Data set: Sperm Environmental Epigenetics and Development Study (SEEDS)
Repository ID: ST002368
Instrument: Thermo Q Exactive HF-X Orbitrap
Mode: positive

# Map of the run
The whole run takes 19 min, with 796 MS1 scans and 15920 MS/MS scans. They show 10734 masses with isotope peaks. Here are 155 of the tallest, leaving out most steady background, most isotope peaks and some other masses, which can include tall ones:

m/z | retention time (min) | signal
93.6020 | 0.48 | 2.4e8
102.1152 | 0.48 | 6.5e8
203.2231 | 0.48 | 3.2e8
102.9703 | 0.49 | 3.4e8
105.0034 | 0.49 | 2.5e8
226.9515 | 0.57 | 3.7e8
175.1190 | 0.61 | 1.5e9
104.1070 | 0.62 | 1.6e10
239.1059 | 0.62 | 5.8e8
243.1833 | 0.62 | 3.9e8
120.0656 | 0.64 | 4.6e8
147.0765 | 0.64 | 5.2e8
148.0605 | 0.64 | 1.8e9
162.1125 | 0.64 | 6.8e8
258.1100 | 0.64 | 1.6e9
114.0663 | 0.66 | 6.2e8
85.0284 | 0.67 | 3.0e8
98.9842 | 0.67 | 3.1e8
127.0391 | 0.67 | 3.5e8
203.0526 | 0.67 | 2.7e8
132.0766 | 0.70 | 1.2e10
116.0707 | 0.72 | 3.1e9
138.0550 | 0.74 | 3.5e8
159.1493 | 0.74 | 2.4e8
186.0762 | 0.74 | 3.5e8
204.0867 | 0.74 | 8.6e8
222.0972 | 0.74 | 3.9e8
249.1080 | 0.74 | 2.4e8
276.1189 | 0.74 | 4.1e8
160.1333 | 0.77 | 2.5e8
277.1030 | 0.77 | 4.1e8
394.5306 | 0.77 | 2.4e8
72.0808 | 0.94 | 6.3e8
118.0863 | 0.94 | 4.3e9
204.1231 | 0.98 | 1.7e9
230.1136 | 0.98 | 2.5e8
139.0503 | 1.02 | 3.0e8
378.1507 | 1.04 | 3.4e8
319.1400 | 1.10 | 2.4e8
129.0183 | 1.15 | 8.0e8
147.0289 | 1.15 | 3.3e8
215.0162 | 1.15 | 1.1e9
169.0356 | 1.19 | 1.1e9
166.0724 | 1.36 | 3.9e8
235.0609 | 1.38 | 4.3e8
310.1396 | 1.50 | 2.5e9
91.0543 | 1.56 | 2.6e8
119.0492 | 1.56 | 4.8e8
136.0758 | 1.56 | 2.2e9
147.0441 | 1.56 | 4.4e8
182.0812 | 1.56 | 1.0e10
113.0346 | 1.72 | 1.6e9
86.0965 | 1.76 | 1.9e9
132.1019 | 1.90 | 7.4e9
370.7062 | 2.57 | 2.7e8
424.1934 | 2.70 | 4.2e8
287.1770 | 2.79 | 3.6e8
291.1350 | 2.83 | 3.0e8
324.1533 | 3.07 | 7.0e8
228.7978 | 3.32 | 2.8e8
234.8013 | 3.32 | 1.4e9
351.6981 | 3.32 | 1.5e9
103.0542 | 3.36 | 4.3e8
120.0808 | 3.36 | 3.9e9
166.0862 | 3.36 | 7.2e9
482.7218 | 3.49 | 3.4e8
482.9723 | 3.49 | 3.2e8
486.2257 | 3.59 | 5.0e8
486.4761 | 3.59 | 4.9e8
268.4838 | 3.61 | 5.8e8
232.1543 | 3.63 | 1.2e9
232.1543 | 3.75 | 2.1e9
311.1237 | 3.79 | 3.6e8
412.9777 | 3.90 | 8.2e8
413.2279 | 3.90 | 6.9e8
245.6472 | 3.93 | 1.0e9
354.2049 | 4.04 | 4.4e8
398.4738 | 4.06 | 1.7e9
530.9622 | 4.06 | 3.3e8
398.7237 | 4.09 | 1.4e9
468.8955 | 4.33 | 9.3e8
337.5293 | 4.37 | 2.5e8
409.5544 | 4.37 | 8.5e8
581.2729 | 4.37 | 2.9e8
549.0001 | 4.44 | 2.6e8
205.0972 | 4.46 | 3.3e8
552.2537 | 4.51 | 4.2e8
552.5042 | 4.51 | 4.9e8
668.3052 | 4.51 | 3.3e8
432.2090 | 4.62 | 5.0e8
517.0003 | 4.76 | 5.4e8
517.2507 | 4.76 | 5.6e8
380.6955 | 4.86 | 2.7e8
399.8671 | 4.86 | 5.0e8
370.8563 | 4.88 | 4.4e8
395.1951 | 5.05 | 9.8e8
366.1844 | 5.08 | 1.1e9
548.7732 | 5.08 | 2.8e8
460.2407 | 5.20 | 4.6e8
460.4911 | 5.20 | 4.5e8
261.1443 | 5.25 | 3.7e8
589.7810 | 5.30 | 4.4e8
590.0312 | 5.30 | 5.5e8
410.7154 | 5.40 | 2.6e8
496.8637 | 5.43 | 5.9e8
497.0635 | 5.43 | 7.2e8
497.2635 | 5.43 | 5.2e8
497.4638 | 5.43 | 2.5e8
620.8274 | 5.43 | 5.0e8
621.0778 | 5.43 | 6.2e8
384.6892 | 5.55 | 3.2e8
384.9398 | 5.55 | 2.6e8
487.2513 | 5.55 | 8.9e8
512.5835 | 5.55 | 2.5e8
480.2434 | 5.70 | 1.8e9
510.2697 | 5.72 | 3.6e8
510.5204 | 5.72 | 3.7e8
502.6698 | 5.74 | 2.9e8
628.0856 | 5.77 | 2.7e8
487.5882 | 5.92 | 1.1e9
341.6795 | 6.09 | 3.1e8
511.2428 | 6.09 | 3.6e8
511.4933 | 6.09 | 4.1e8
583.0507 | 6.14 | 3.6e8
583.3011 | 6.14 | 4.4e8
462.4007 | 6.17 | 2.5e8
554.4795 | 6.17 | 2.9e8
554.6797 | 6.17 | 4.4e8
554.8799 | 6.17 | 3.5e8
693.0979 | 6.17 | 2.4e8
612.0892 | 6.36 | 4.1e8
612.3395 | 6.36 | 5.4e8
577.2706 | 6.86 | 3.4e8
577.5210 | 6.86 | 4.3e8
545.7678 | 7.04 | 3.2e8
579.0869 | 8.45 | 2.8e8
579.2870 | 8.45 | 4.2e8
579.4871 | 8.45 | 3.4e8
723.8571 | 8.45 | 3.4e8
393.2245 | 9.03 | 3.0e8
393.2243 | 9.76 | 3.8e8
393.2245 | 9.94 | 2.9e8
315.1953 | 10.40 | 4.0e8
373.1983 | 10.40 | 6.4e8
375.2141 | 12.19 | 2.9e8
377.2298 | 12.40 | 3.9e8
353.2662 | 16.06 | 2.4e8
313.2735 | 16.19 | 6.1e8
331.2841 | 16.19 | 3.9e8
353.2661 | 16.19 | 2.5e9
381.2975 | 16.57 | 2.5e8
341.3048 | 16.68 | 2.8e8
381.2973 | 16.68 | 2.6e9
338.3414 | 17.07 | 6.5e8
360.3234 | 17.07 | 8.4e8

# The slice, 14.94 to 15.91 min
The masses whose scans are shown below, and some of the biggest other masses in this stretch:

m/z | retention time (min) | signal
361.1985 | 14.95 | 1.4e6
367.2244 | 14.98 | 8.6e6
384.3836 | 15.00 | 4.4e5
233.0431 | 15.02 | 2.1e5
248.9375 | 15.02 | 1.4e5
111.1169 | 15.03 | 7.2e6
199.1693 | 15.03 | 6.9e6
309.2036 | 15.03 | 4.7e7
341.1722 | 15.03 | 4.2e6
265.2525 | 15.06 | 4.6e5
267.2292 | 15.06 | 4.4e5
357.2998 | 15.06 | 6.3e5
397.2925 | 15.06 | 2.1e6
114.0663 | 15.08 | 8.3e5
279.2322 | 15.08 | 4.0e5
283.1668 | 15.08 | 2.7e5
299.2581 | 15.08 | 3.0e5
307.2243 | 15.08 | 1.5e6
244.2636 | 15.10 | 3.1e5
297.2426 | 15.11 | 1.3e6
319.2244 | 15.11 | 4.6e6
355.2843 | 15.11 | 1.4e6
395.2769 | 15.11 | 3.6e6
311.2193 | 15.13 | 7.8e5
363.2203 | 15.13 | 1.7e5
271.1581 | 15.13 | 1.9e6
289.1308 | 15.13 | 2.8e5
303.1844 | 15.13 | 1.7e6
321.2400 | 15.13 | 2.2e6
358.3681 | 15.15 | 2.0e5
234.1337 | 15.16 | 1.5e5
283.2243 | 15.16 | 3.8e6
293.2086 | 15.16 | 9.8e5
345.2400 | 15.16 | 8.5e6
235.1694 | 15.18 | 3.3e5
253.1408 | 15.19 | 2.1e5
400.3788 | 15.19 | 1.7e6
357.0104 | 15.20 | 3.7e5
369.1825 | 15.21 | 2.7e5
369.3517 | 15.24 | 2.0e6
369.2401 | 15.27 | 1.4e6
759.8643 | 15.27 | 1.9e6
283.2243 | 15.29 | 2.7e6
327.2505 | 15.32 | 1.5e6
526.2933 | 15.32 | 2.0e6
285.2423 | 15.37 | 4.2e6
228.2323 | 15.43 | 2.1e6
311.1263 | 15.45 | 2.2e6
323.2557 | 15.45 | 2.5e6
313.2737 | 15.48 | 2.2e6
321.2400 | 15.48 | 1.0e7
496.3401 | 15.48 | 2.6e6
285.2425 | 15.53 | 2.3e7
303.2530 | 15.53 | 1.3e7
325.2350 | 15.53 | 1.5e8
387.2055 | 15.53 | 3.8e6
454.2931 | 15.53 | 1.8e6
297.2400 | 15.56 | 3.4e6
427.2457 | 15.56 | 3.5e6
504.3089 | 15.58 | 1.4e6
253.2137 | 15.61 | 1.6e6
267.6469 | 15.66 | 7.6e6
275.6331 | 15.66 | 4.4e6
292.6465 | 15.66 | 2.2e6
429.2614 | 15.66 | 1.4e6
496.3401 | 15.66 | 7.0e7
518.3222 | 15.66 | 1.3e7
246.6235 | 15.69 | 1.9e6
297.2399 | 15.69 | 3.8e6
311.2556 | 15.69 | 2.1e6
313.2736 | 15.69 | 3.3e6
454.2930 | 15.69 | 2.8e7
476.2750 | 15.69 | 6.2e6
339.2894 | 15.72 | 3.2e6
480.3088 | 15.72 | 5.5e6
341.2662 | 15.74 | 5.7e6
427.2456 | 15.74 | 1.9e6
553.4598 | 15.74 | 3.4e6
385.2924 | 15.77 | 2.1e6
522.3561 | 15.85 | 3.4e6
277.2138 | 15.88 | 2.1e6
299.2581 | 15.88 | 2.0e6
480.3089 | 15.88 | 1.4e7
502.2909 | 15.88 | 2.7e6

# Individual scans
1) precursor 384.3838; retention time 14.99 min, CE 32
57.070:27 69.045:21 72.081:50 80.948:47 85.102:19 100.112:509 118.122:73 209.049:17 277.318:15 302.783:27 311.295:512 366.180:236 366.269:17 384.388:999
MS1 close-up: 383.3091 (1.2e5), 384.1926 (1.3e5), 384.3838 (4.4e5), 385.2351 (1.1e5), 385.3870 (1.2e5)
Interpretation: Low-mass fragments fit 118.122 C6H16NO+, 100.112 C6H14N+, 72.081 C4H10N+, 57.070 C4H9+.

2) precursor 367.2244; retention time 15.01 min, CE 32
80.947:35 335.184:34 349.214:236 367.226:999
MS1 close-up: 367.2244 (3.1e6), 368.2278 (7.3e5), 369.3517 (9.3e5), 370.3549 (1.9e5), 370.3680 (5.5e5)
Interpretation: Best ion formula, uncertain: C22H32NaO3+.
Peak formulas, by exact mass:
367.226: C22H32NaO3+ (precursor)
349.214: C22H30NaO2+
Chance of each structure for C22H32O3 [M+Na]+:
anacardic acid diene, CCCC=CCC=CCCCCCCCc1cccc(O)c1C(=O)O, p=18%
C=C(C)C1CCC(C)=CC1c1c(O)cc(CCCCC)c(CO)c1O, p=3%
something else, p=79%

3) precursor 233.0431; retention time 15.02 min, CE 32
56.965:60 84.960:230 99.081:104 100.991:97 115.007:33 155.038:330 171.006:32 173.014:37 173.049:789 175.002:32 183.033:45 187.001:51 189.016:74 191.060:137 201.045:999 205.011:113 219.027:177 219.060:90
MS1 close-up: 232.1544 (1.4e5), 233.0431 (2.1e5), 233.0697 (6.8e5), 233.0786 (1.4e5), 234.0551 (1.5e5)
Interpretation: Not annotated. The spectrum may be mixed.

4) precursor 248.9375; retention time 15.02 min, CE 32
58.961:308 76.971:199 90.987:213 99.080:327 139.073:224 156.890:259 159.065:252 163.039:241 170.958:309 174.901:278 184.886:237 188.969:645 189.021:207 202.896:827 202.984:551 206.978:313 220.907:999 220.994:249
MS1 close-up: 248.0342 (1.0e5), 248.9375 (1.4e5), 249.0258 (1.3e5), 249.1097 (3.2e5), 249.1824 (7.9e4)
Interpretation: Likely inorganic or metal-containing ion. The spectrum may be mixed.

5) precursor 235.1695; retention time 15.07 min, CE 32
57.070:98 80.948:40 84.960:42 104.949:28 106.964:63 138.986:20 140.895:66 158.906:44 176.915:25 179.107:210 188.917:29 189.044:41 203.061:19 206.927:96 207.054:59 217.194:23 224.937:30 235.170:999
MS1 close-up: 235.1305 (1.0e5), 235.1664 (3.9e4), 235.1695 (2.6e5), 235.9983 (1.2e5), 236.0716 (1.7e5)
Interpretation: Ion formula C15H23O2+; adduct and structure open. The spectrum may be mixed.

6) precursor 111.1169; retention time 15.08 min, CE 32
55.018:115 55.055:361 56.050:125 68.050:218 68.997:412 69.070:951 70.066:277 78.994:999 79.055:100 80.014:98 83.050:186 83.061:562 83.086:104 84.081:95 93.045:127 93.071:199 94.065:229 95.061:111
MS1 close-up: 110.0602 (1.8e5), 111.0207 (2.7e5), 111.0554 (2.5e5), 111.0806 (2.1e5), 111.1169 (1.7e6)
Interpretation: Precursor loses C2H4 to 83.086, C3H6 to 69.070, C4H8 to 55.055. Low-mass fragments fit 83.086 C6H11+, 69.070 C5H9+, 55.055 C4H7+.

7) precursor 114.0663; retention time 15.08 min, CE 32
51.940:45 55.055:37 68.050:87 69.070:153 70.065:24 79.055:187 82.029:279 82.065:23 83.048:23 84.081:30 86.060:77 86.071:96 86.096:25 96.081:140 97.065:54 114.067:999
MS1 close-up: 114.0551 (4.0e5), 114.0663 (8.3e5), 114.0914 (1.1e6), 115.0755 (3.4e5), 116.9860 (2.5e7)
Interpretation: Best ion formula, uncertain: C4H8N3O+. The spectrum may be mixed.

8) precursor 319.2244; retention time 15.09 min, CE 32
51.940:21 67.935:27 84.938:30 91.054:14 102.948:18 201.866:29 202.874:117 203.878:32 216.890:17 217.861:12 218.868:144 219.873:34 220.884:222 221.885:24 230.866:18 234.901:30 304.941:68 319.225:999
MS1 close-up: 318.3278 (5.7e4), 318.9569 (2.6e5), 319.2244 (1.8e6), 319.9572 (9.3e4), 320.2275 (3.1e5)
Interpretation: Ion formula C18H32NaO3+; adduct and structure open. This ion alone may not settle the call.

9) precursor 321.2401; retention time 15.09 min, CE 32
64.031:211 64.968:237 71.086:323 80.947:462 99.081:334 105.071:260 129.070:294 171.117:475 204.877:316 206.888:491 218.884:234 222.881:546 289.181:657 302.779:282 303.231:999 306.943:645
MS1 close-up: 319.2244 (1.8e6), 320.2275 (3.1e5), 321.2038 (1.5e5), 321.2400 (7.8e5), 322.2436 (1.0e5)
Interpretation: Low-mass fragments fit 71.086 C5H11+.

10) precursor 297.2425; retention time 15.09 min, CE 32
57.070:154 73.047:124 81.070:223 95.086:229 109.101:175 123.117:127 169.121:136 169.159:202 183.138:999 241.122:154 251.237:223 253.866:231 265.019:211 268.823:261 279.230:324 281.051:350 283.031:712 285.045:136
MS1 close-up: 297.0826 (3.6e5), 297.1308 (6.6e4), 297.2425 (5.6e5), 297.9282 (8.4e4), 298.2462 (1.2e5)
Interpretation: Ion formula C18H33O3+; adduct and structure open. The spectrum may be mixed.

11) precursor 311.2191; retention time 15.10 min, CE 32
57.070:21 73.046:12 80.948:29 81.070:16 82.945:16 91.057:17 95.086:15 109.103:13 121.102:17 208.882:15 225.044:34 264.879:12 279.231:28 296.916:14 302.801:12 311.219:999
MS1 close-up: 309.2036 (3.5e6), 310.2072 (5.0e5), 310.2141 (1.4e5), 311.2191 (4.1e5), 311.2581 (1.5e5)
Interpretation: Best ion formula, uncertain: C16H32NaO4+. A better scan would help confirm this.

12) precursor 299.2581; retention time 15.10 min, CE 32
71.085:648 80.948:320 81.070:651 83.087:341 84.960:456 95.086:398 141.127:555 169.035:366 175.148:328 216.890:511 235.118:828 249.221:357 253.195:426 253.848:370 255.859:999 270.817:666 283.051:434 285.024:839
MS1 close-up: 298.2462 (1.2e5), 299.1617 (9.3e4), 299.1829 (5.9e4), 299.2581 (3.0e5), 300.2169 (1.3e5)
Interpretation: Ion formula C18H35O3+; adduct and structure open. The spectrum may be mixed.

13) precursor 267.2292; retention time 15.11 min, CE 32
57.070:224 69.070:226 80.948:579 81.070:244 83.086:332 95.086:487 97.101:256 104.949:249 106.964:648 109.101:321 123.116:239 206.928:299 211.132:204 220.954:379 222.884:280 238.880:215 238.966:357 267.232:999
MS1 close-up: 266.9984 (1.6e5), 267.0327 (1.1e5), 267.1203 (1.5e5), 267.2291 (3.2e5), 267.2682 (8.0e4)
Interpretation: Low-mass fragments fit 57.070 C4H9+. The spectrum may be mixed.

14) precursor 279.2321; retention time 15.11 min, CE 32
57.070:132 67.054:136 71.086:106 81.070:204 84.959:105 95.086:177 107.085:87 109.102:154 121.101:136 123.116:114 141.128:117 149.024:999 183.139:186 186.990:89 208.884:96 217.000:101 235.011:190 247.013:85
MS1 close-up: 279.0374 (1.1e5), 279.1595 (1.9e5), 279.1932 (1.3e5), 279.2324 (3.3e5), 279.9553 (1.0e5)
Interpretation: Low-mass fragments fit 123.116 C9H15+, 121.101 C9H13+, 109.102 C8H13+, 107.085 C8H11+, 95.086 C7H11+, 81.070 C6H9+, 71.086 C5H11+, 67.054 C5H7+, 57.070 C4H9+. The spectrum may be mixed.

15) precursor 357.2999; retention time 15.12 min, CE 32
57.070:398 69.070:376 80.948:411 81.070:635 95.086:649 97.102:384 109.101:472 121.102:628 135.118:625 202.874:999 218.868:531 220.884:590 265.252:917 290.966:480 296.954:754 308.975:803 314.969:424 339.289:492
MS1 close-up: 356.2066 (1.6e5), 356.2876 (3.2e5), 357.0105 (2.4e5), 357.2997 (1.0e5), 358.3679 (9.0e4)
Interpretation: Ion formula C21H41O4+; adduct and structure open. The spectrum may be mixed.

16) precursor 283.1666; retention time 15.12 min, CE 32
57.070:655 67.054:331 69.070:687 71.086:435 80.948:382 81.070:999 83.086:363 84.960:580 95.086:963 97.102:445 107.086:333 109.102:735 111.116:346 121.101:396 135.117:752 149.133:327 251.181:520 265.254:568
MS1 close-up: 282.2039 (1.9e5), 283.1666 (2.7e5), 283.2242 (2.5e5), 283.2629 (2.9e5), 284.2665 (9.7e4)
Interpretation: Ion formula C17H24NaO2+; adduct and structure open. This ion alone may not settle the call.
Peak formulas, by exact mass:
149.133: C11H17+
135.117: C10H15+
121.101: C9H13+
111.116: C8H15+
109.102: C8H13+
107.086: C8H11+
97.102: C7H13+
95.086: C7H11+
83.086: C6H11+
81.070: C6H9+
71.086: C5H11+
69.070: C5H9+
67.054: C5H7+
57.070: C4H9+

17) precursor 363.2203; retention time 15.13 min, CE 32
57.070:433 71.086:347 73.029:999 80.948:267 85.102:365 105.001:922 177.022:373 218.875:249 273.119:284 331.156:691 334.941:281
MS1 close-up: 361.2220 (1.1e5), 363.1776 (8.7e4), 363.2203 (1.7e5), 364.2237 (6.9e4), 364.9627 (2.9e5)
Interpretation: Best ion formula, uncertain: C18H35O5S+.
Peak formulas, by exact mass:
177.022: C6H9O4S+
105.001: C3H5O2S+
85.102: C6H13+
73.029: C3H5O2+
71.086: C5H11+
57.070: C4H9+
Chance of each structure for C18H34O5S [M+H]+:
CCCCCCCCCCCCOC(=O)CCS(=O)CCC(=O)O (in silico), p=17%
something else, p=83%

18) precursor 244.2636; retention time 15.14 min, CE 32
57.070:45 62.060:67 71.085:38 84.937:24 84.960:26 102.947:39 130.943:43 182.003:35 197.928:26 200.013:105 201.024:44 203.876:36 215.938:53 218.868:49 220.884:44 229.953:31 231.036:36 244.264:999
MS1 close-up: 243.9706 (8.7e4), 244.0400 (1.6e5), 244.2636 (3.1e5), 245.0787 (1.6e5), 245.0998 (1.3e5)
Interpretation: Likely formula C15H33NO ([M+H]+, ion C15H34NO+). The spectrum may be mixed.

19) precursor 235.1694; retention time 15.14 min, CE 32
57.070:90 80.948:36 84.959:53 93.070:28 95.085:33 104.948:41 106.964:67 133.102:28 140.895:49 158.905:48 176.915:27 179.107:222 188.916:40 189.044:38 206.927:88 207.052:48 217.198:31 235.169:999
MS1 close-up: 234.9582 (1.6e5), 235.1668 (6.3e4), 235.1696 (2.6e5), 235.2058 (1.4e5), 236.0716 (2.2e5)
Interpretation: Ion formula C15H23O2+; adduct and structure open. The spectrum may be mixed.

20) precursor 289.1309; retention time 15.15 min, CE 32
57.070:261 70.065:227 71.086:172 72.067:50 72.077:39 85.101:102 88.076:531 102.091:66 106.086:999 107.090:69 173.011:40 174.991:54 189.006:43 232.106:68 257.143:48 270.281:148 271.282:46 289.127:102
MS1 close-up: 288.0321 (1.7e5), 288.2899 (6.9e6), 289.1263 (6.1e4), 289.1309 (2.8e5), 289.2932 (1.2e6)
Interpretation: Low-mass fragments fit 106.086 C4H12NO2+, 102.091 C5H12NO+, 88.076 C4H10NO+, 85.101 C6H13+, 71.086 C5H11+, 70.065 C4H8N+, 57.070 C4H9+. Possible markers: 70.065 (proline immonium). Formula candidates: C12H22N2O4P+ 0.29. The spectrum may be mixed.

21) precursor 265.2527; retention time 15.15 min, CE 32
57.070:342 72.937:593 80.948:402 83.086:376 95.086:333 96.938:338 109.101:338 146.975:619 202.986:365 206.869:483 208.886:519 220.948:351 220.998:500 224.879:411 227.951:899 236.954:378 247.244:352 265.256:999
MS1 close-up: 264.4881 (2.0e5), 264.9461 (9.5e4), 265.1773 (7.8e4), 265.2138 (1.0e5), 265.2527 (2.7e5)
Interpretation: Low-mass fragments fit 109.101 C8H13+, 95.086 C7H11+, 83.086 C6H11+, 57.070 C4H9+. The spectrum may be mixed.

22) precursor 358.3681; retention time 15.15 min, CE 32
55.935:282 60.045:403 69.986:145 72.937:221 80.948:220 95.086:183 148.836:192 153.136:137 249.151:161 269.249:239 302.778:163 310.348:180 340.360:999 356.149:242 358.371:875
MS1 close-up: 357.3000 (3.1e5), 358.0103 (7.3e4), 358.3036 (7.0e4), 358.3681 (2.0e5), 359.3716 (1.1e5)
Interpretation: Low-mass fragments fit 95.086 C7H11+, 60.045 C2H6NO+.

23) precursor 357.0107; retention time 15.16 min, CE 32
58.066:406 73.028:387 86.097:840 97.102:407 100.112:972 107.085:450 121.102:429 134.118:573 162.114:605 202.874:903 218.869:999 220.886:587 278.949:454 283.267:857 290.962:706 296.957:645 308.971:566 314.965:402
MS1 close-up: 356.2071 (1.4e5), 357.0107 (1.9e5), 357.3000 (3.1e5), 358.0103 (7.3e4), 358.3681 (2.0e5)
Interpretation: Likely inorganic or metal-containing ion. A better scan would help confirm this. The spectrum may be mixed.

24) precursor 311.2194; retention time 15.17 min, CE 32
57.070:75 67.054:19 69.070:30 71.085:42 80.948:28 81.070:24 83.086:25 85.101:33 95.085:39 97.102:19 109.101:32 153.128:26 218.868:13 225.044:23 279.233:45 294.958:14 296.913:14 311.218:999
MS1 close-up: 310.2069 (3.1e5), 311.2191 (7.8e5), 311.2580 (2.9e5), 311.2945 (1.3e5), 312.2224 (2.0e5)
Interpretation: Low-mass fragments fit 109.101 C8H13+, 97.102 C7H13+, 95.085 C7H11+, 85.101 C6H13+, 83.086 C6H11+, 81.070 C6H9+, 71.085 C5H11+, 69.070 C5H9+, 67.054 C5H7+, 57.070 C4H9+.

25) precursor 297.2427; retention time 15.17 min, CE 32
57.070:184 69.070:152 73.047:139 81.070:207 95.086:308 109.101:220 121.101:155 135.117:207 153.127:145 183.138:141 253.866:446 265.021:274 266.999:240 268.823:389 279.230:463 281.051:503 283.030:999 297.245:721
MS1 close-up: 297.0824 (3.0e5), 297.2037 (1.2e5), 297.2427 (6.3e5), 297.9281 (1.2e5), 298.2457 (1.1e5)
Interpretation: Low-mass fragments fit 153.127 C10H17O+, 135.117 C10H15+, 121.101 C9H13+, 109.101 C8H13+, 95.086 C7H11+, 81.070 C6H9+, 69.070 C5H9+, 57.070 C4H9+. The spectrum may be mixed.

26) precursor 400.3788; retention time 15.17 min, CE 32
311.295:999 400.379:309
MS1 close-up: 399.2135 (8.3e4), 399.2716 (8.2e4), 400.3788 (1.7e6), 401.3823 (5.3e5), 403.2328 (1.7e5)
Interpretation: Likely formula C24H50NO3 ([M]+, ion C24H50NO3+).
Peak formulas, by exact mass:
400.379: C24H50NO3+ (precursor)
311.295: C20H39O2+
Chance of each structure for C24H50NO3 [M]+:
2-hydroxyethyl-dimethyl-(2-octadecanoyloxyethyl)azanium, CCCCCCCCCCCCCCCCCC(=O)OCC[N+](C)(C)CCO, p=49%
something else, p=51%

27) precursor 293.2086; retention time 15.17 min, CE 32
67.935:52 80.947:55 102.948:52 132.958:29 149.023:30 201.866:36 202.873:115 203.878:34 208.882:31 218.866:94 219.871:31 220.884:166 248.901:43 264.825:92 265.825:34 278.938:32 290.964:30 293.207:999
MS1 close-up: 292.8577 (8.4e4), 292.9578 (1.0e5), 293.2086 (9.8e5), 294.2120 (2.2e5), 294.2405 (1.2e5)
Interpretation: Likely inorganic or metal-containing ion.

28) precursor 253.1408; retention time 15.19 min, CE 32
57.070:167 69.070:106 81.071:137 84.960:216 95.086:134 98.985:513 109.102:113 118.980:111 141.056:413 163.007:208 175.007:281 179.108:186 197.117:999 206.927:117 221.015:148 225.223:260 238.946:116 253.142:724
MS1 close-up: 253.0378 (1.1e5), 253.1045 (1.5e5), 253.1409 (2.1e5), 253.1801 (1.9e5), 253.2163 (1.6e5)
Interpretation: Best ion formula, uncertain: C12H22NaO4+. The call may need more than this one scan. The spectrum may be mixed.
Peak formulas, by exact mass:
253.142: C12H22NaO4+ (precursor)
197.117: C11H17O3+
141.056: C7H9O3+
109.102: C8H13+
95.086: C7H11+
81.071: C6H9+
69.070: C5H9+
57.070: C4H9+

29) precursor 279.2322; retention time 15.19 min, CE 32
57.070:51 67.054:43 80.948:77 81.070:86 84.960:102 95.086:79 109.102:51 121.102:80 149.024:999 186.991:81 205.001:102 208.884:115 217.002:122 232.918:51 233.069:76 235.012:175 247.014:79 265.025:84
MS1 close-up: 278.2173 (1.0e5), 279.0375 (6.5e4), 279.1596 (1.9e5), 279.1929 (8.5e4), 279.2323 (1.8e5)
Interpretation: Ion formula C18H31O2+; adduct and structure open. A better scan would help confirm this. Some main peaks are unassigned, so the spectrum may be mixed. The spectrum may be mixed.

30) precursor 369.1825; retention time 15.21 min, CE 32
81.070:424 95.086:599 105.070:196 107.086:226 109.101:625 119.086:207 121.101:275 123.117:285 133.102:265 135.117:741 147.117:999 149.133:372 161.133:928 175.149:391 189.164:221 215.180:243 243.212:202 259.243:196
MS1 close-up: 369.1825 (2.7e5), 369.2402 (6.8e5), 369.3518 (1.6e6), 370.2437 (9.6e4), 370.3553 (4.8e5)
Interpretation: Formula candidates: C19H30O5P+ 0.84. If C19H30O5P+: fragment formulas: 243.212 C18H27+, 215.180 C16H23+, 189.164 C14H21+, 175.149 C13H19+, 161.133 C12H17+, 149.133 C11H17+, 147.117 C11H15+, 135.117 C10H15+, 133.102 C10H13+, 123.117 C9H15+, 121.101 C9H13+, 119.086 C9H11+, 109.101 C8H13+, 107.086 C8H11+, 105.070 C8H9+, 95.086 C7H11+, 81.070 C6H9+. The spectrum may be mixed.

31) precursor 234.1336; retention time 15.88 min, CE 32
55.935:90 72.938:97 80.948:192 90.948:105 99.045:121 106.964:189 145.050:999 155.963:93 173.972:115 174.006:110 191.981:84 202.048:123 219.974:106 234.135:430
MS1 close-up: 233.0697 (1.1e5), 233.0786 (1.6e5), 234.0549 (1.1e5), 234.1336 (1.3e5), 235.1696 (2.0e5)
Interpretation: Best ion formula, uncertain: C10H20NO5+.
Peak formulas, by exact mass:
234.135: C10H20NO5+ (precursor)
145.050: C6H9O4+
99.045: C5H7O2+

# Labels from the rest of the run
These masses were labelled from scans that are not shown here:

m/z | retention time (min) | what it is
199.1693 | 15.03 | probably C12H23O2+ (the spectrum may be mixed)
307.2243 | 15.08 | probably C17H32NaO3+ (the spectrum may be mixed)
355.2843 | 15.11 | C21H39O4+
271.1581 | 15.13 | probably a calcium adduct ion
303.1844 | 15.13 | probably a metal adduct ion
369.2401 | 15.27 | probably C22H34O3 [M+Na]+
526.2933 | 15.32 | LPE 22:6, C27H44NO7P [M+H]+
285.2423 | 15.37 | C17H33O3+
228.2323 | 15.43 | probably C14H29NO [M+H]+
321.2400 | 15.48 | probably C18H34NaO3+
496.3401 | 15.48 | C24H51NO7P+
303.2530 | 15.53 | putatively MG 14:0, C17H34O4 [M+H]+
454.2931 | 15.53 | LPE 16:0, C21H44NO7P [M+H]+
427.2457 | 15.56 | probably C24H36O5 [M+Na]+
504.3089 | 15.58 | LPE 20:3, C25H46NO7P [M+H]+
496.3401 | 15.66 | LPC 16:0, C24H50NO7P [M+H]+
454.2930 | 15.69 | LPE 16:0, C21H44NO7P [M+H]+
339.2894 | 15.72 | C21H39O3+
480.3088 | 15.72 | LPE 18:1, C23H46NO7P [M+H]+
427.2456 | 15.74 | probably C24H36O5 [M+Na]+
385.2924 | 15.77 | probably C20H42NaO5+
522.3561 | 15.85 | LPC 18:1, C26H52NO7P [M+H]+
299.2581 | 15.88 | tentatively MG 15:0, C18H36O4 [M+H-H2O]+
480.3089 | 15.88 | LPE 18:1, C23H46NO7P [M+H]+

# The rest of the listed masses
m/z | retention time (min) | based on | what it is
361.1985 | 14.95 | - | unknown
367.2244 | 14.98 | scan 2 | tentatively C22H32NaO3+
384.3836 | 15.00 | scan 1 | unknown
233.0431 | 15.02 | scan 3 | unknown
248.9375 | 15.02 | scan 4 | probably an inorganic or metal-containing ion
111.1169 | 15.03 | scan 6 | unknown
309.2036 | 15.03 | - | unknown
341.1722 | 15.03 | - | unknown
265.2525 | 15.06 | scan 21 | unknown
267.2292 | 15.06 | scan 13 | unknown
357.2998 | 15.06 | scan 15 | probably C21H41O4+ (the spectrum may be mixed)
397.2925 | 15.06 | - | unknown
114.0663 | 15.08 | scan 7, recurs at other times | tentatively C4H8N3O+ (the spectrum may be mixed) (perhaps background, or a peak's tail)
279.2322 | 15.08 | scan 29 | probably C18H31O2+ (the spectrum may be mixed)
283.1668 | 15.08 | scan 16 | probably C17H24NaO2+
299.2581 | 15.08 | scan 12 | probably C18H35O3+ (the spectrum may be mixed)
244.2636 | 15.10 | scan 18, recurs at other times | probably C15H33NO [M+H]+ (the spectrum may be mixed) (perhaps background, or a peak's tail)
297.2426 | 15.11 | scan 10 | probably C18H33O3+ (the spectrum may be mixed)
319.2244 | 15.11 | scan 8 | probably C18H32NaO3+
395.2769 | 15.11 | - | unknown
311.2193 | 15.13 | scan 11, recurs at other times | tentatively C16H32NaO4+ (perhaps background, or a peak's tail)
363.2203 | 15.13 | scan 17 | tentatively C18H35O5S+
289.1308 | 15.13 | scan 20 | unknown
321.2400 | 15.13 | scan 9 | unknown
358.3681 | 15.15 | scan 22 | unknown
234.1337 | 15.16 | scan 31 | tentatively C10H20NO5+
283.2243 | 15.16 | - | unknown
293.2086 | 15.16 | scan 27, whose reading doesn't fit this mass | unknown
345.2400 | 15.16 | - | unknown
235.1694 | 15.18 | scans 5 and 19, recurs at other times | probably C15H23O2+ (the spectrum may be mixed) (perhaps background, or a peak's tail)
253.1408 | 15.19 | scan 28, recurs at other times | tentatively C12H22NaO4+ (the spectrum may be mixed) (perhaps background, or a peak's tail)
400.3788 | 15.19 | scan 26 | probably C24H50NO3 [M]+
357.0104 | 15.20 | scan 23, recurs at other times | probably an inorganic or metal-containing ion (perhaps background, or a peak's tail)
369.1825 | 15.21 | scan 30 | unknown
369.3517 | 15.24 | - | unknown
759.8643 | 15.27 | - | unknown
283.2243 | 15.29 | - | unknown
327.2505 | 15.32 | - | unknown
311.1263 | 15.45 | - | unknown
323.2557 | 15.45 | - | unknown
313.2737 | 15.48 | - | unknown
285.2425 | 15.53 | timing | probably [M+H-H2O]+ of the molecule that gives 303.2530 (putatively MG 14:0)
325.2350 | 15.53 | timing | probably [M+Na]+ of the molecule that gives 303.2530 (putatively MG 14:0)
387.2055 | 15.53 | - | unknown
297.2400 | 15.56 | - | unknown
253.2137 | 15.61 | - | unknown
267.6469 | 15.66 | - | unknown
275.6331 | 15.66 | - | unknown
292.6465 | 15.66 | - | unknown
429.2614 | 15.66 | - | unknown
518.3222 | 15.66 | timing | probably [M+Na]+ of the molecule that gives 496.3401 (LPC 16:0)
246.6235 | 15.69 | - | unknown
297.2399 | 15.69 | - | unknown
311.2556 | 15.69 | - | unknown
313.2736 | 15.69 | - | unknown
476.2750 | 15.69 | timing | probably [M+Na]+ of the molecule that gives 454.2930 (LPE 16:0)
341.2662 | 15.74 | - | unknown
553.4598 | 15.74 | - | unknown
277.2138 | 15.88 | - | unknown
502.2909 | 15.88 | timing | probably [M+Na]+ of the molecule that gives 480.3089 (LPE 18:1)

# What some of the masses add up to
- At 15.53 min, 3 masses probably come from one molecule, putatively MG 14:0 (C17H34O4): 303.2530 [M+H]+, 325.2350 [M+Na]+ and 285.2425 [M+H-H2O]+.
- At 15.66 min, 2 masses probably come from one molecule, LPC 16:0 (C24H50NO7P): 496.3401 [M+H]+ and 518.3222 [M+Na]+.
- At 15.69 min, 2 masses probably come from one molecule, LPE 16:0 (C21H44NO7P): 454.2930 [M+H]+ and 476.2750 [M+Na]+.
- At 15.88 min, 2 masses probably come from one molecule, LPE 18:1 (C23H46NO7P): 480.3089 [M+H]+ and 502.2909 [M+Na]+.